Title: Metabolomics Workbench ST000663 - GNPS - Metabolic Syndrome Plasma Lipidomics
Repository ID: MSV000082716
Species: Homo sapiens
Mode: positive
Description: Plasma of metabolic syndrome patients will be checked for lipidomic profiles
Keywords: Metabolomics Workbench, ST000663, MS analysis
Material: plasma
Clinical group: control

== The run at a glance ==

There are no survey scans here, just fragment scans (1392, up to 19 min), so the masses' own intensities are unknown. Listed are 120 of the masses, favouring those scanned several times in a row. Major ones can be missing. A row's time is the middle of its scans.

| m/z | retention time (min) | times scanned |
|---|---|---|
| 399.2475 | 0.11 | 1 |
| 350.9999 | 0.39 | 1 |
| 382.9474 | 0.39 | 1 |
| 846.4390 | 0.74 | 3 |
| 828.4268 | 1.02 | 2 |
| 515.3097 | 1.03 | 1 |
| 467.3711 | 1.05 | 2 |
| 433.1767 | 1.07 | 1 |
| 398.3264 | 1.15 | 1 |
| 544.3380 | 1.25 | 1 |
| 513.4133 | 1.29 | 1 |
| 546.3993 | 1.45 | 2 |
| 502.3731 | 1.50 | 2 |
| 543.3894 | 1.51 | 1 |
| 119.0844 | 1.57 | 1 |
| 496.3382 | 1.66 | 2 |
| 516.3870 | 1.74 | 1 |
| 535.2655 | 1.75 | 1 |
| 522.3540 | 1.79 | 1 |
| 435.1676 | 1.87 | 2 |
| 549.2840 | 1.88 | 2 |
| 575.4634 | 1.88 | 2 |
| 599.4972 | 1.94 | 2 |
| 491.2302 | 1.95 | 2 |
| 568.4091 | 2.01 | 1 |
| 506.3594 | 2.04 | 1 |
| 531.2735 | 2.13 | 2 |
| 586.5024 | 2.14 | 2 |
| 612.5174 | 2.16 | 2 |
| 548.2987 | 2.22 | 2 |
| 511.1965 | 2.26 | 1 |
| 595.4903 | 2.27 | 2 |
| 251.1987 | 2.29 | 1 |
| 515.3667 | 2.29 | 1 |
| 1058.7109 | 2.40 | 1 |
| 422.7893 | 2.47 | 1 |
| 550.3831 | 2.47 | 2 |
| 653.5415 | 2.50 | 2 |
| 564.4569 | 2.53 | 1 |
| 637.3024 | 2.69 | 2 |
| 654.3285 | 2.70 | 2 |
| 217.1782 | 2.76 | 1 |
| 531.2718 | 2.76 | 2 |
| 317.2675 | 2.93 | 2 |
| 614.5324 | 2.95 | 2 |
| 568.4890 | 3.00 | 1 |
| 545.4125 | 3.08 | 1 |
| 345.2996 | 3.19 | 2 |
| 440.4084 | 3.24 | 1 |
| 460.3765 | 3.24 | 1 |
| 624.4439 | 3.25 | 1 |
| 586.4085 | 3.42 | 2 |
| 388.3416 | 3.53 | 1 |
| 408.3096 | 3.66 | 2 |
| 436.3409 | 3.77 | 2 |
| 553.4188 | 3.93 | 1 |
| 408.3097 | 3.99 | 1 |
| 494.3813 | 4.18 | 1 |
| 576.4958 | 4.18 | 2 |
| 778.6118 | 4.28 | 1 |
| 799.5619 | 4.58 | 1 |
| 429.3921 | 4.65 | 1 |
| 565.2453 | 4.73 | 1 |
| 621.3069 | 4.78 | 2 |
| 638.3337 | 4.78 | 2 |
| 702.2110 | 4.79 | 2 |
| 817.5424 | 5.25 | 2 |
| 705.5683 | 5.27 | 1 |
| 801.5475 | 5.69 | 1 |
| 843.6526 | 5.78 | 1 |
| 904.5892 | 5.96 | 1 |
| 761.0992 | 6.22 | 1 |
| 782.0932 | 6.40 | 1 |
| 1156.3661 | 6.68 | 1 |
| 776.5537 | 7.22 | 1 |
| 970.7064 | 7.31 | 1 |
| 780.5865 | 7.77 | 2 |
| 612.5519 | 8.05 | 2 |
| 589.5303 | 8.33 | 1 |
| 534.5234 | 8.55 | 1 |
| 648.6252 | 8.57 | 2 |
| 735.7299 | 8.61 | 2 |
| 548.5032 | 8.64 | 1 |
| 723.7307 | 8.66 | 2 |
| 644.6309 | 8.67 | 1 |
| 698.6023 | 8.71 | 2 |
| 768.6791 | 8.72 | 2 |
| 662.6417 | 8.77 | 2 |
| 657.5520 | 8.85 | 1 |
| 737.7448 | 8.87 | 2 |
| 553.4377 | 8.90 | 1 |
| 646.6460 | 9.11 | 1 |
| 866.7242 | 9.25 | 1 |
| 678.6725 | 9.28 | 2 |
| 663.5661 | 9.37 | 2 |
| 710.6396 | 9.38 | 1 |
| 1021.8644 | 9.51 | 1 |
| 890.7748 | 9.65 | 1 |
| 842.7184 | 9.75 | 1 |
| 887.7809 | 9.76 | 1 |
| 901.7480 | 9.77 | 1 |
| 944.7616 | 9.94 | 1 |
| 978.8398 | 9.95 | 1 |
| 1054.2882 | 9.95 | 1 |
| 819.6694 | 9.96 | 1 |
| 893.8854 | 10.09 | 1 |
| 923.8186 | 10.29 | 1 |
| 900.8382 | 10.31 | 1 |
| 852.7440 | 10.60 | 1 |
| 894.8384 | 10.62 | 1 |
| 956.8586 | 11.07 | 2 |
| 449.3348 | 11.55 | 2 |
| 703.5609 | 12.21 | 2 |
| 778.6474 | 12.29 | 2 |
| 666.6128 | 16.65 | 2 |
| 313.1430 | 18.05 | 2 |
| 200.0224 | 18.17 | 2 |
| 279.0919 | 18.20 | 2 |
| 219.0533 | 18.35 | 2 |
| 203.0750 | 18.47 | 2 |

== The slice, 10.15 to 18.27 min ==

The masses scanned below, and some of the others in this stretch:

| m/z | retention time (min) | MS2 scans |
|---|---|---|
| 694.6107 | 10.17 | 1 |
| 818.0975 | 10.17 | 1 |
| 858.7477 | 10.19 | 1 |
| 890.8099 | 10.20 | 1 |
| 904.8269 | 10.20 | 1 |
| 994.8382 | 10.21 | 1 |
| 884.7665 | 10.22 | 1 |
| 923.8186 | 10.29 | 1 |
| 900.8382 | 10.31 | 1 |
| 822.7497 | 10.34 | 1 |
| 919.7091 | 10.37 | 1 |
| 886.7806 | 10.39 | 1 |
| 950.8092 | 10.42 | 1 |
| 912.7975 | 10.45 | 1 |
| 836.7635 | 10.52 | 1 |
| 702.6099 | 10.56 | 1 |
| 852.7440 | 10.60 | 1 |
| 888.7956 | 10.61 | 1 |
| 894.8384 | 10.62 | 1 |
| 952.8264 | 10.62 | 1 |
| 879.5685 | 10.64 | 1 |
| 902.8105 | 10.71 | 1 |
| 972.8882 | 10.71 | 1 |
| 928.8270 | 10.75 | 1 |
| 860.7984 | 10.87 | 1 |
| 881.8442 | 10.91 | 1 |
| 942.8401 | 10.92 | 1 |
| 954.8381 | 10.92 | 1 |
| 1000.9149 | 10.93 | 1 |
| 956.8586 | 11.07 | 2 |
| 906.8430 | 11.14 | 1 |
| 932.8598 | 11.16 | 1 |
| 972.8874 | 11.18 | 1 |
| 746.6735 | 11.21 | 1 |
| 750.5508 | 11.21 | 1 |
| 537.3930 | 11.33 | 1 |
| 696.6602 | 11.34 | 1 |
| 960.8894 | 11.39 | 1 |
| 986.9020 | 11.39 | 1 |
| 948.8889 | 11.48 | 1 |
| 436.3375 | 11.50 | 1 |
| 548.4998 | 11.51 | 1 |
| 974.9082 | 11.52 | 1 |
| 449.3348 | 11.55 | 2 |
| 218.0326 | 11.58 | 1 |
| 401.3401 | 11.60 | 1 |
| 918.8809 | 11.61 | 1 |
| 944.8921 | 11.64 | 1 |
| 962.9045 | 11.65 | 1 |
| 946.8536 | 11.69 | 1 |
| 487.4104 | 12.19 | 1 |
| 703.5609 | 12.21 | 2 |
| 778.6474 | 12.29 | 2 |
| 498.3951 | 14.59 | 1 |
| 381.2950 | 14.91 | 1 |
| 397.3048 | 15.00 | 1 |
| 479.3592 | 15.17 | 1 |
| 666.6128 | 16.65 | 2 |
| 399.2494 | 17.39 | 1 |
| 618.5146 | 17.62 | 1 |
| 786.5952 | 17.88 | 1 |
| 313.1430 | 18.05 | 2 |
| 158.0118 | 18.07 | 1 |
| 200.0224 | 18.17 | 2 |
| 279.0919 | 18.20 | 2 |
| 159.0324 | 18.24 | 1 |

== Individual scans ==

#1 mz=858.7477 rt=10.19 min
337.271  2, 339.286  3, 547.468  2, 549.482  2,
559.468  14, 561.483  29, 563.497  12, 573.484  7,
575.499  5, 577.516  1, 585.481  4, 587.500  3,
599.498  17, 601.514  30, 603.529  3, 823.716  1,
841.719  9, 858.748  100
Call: Precursor ion composition C54H100NO6+; no structure assigned.
Peaks: 577.516 C37H69O4+; 587.500 C38H67O4+; 823.716 C54H95O5+; 858.748 precursor

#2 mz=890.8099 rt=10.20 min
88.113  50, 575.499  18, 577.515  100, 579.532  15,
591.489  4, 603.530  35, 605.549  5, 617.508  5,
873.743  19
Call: Ion formula C56H108NO6+; adduct and structure open. This scan alone may not settle the call.

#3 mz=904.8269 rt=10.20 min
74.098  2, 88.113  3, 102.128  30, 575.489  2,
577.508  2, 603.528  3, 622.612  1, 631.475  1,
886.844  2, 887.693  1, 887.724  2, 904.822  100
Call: Low-mass fragments fit 102.128 C6H16N+, 88.113 C5H14N+.

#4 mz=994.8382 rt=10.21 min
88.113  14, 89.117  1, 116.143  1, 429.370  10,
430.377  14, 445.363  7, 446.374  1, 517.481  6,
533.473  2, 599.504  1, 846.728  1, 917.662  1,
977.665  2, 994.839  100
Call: Low-mass fragments fit 116.143 C7H18N+, 88.113 C5H14N+.

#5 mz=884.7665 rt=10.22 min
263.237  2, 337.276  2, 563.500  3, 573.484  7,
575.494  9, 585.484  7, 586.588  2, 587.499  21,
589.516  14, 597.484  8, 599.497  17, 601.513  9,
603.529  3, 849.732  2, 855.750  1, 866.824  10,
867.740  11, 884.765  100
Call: Ion formula C56H102NO6+; adduct and structure open. This scan alone may not settle the call.

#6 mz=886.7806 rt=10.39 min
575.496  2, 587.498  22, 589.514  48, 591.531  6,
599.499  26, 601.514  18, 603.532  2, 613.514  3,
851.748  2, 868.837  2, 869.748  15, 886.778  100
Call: Precursor ion composition C56H104NO6+; no structure assigned.
Peaks: 591.531 C38H71O4+; 886.778 precursor

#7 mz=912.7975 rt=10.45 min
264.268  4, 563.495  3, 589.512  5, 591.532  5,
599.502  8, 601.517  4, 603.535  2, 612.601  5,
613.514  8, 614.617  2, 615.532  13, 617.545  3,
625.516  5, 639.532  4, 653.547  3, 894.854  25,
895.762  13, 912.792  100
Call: The ion is best explained as C58H106NO6+.
Peaks: 264.268 C18H34N+; 563.495 C35H65NO4+•; 591.532 C38H71O4+; 599.502 C39H67O4+; 601.517 C39H69O4+; 603.535 C39H71O4+; 615.532 C40H71O4+; 625.516 C41H69O4+; 639.532 C42H71O4+; 653.547 C43H73O4+; 912.792 precursor

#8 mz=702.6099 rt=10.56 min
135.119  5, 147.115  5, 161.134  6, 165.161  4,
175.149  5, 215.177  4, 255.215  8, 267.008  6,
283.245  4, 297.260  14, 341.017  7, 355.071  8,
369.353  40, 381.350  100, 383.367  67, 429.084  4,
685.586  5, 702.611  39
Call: [M+NH4]+ of C48H76O2; probably SE 28:2/20:4, CCC=CCC=CCC=CCC=CCCCCCCC(=O)OC1CCC2(C)C(=CCC3C2CCC2(C)C(C(C)C=CC(C)C(C)C)CCC32)C1 or a near isomer. Confidence 0.71.
Peaks: 175.149 C13H19+; 297.260 C22H33+; 369.353 C27H45+; 381.350 C28H45+; 383.367 C28H47+; 702.611 precursor

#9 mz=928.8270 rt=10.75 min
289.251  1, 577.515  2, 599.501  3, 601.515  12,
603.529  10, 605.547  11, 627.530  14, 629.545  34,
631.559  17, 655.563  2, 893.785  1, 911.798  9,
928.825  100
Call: Formula only (level 4): ion C59H110NO6+; adduct uncertain.
Peaks: 599.501 C39H67O4+; 605.547 C39H73O4+; 655.563 C43H75O4+; 928.825 precursor

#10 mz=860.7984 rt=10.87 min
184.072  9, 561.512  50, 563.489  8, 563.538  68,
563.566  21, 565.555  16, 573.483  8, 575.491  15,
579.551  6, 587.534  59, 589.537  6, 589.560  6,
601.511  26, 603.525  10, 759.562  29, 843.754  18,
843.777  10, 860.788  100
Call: Ion formula C55H106NO5+; adduct and structure open. Confidence 0.99.
Peaks: 561.512 C36H67NO3+•; 563.489 C35H65NO4+•; 563.538 C37H71O3+; 565.555 C37H73O3+; 575.491 C36H65NO4+•; 603.525 C38H69NO4+•; 843.777 C55H103O5+

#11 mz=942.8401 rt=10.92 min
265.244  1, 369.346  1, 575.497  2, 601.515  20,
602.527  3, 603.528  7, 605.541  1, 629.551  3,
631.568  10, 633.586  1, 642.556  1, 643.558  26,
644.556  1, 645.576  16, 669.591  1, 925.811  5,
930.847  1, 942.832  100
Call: Formula only (level 4): ion C60H112NO6+; adduct uncertain.
Peaks: 602.527 C39H70O4+•; 629.551 C41H73O4+; 631.568 C41H75O4+; 643.558 C41H73NO4+•

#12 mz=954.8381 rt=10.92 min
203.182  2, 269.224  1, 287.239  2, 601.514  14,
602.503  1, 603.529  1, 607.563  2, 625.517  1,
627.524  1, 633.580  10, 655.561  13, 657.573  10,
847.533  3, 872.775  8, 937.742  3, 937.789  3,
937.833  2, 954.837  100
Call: Level 4: C61H112NO6+.
Peaks: 287.239 C20H31O+; 607.563 C39H75O4+; 625.517 C41H69O4+; 633.580 C41H77O4+; 657.573 C42H75NO4+•; 872.775 C55H102NO6+

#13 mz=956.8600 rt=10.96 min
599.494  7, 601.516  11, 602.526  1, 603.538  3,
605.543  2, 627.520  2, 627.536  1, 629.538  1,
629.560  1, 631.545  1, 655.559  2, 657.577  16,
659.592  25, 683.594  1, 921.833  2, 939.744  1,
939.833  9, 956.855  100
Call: Formula only (level 4): ion C61H114NO6+; adduct uncertain.
Peaks: 599.494 C38H65NO4+•; 601.516 C39H69O4+; 603.538 C39H71O4+; 627.536 C41H71O4+; 683.594 C45H79O4+; 921.833 C61H109O5+; 939.833 C61H111O6+; 956.855 precursor

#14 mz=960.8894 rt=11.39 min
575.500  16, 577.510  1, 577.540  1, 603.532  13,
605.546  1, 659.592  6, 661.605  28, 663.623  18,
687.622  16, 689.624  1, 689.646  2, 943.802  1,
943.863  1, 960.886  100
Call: The ion is best explained as C61H118NO6+.
Peaks: 575.500 C37H67O4+; 603.532 C39H71O4+; 661.605 C42H79NO4+•; 689.646 C45H85O4+; 943.863 C61H115O6+; 960.886 precursor

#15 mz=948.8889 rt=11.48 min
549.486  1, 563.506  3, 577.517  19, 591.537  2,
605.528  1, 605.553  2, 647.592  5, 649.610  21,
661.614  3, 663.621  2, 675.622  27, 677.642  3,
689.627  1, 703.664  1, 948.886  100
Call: Level 3: TG 57:1 | C60H114O6 | [M+NH4]+.
Peaks: 549.486 C35H65O4+; 563.506 C36H67O4+; 577.517 C37H69O4+; 591.537 C38H71O4+; 605.553 C39H73O4+; 649.610 C42H81O4+; 661.614 C43H81O4+; 677.642 C44H85O4+; 948.886 precursor

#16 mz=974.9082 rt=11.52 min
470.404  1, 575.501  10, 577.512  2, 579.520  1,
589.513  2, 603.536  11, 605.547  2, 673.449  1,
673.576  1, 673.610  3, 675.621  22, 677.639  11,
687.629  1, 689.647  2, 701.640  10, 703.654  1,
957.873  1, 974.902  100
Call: Precursor ion composition C62H120NO6+; no structure assigned.
Peaks: 575.501 C37H67O4+; 603.536 C39H71O4+; 605.547 C39H73O4+; 673.610 C44H81O4+; 675.621 C43H81NO4+•; 687.629 C45H83O4+; 689.647 C45H85O4+; 701.640 C46H85O4+; 974.902 precursor

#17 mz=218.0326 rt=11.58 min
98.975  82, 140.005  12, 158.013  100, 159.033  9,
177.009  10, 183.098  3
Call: Likely calcium adduct ion: CaC6H12NO5+. Confidence 0.62.

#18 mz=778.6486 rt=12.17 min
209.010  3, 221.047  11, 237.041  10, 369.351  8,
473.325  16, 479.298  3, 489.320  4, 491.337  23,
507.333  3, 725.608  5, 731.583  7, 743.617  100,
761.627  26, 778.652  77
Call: Neutral losses: NH3 to 761.627, H2O + NH3 to 743.617.

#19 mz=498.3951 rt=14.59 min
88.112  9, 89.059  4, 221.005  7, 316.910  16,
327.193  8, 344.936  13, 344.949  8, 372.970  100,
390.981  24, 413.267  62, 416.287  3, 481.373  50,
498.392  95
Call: Neutral losses: NH3 to 481.373. Low-mass fragments fit 88.112 C5H14N+.

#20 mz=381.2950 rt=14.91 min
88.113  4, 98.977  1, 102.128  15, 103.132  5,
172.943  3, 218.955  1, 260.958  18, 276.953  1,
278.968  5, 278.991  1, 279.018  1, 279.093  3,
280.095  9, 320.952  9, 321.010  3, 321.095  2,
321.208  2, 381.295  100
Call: Low-mass fragments fit 102.128 C6H16N+, 88.113 C5H14N+.

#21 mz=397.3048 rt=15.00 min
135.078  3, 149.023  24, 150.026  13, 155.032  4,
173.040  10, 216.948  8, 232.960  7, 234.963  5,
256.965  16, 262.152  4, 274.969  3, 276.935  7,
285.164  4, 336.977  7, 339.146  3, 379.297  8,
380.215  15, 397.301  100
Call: Neutral losses: H2O to 379.297.

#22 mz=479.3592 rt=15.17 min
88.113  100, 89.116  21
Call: Candidate ion formulas, none certain: C31H47N2O2+, score 0.12. Low-mass fragments fit 88.113 C5H14N+.

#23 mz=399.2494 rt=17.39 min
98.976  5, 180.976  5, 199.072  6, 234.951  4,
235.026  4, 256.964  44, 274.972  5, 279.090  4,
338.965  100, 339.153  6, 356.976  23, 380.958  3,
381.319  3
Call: Tentative composition C18H40O7P+. Some main peaks are unassigned, so the spectrum may be mixed.

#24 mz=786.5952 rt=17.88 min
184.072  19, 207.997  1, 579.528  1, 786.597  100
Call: Ion formula C44H85NO8P+; adduct and structure open. Confidence 1.00.
Peaks: 184.072 C5H15NO4P+; 786.597 precursor

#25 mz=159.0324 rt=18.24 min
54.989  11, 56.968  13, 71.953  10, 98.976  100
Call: Likely inorganic or metal-containing ion. Confidence 0.80.

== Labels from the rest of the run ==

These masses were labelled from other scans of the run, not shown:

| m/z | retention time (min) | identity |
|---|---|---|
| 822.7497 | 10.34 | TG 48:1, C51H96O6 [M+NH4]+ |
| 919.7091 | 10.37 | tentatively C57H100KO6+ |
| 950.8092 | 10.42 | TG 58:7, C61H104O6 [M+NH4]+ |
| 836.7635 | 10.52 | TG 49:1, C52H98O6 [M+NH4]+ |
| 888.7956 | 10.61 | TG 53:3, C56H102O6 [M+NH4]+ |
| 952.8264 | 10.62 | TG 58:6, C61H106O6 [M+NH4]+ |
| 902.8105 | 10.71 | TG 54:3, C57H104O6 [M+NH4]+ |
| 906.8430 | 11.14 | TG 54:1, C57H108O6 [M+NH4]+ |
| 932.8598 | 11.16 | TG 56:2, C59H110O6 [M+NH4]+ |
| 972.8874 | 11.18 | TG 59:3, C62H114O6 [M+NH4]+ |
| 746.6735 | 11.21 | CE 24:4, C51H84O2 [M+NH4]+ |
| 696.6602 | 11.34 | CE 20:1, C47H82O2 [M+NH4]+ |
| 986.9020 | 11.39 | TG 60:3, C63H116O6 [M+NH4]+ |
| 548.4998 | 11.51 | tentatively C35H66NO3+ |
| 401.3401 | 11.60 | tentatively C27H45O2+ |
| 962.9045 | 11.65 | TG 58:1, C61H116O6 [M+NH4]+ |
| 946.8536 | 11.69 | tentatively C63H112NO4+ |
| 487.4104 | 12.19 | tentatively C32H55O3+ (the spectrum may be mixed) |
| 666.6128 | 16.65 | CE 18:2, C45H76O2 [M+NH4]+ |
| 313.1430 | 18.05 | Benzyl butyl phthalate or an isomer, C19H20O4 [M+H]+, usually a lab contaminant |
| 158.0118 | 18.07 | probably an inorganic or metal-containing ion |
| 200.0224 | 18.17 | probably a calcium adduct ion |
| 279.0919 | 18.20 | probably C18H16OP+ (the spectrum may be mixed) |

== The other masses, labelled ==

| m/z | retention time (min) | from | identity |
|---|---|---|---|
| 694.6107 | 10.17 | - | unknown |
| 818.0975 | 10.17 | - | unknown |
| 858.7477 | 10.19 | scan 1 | C54H100NO6+ |
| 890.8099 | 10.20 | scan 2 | probably C56H108NO6+ |
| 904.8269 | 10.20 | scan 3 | unknown |
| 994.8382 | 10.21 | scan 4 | unknown |
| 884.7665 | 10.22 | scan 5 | probably C56H102NO6+ |
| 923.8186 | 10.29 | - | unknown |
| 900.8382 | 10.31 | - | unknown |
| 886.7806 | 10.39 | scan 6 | C56H104NO6+ |
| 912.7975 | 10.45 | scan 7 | C58H106NO6+ |
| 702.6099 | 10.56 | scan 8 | likely SE 28:2/20:4 or an isomer, C48H76O2 [M+NH4]+ |
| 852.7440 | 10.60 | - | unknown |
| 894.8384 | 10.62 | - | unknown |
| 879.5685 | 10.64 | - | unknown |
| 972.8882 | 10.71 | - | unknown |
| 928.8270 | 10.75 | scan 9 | C59H110NO6+ |
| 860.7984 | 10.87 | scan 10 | C55H106NO5+ |
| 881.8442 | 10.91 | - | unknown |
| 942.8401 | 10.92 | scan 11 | C60H112NO6+ |
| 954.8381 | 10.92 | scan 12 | C61H112NO6+ |
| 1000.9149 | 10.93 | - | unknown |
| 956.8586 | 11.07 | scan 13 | C61H114NO6+ |
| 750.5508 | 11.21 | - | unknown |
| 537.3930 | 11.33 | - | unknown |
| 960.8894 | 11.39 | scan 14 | C61H118NO6+ |
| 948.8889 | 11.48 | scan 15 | TG 57:1, C60H114O6 [M+NH4]+ |
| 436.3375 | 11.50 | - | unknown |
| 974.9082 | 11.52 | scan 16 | C62H120NO6+ |
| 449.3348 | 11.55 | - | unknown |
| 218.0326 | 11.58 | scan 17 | probably a calcium adduct ion |
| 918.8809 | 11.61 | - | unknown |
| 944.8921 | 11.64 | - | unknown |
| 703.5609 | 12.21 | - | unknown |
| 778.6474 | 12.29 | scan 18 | unknown |
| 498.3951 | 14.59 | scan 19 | unknown |
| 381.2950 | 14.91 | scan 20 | unknown |
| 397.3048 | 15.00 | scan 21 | unknown |
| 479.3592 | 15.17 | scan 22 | unknown |
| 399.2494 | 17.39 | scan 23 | tentatively C18H40O7P+ (the spectrum may be mixed) |
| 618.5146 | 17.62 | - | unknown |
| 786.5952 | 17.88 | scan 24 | C44H85NO8P+ |
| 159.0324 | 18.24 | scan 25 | probably an inorganic or metal-containing ion |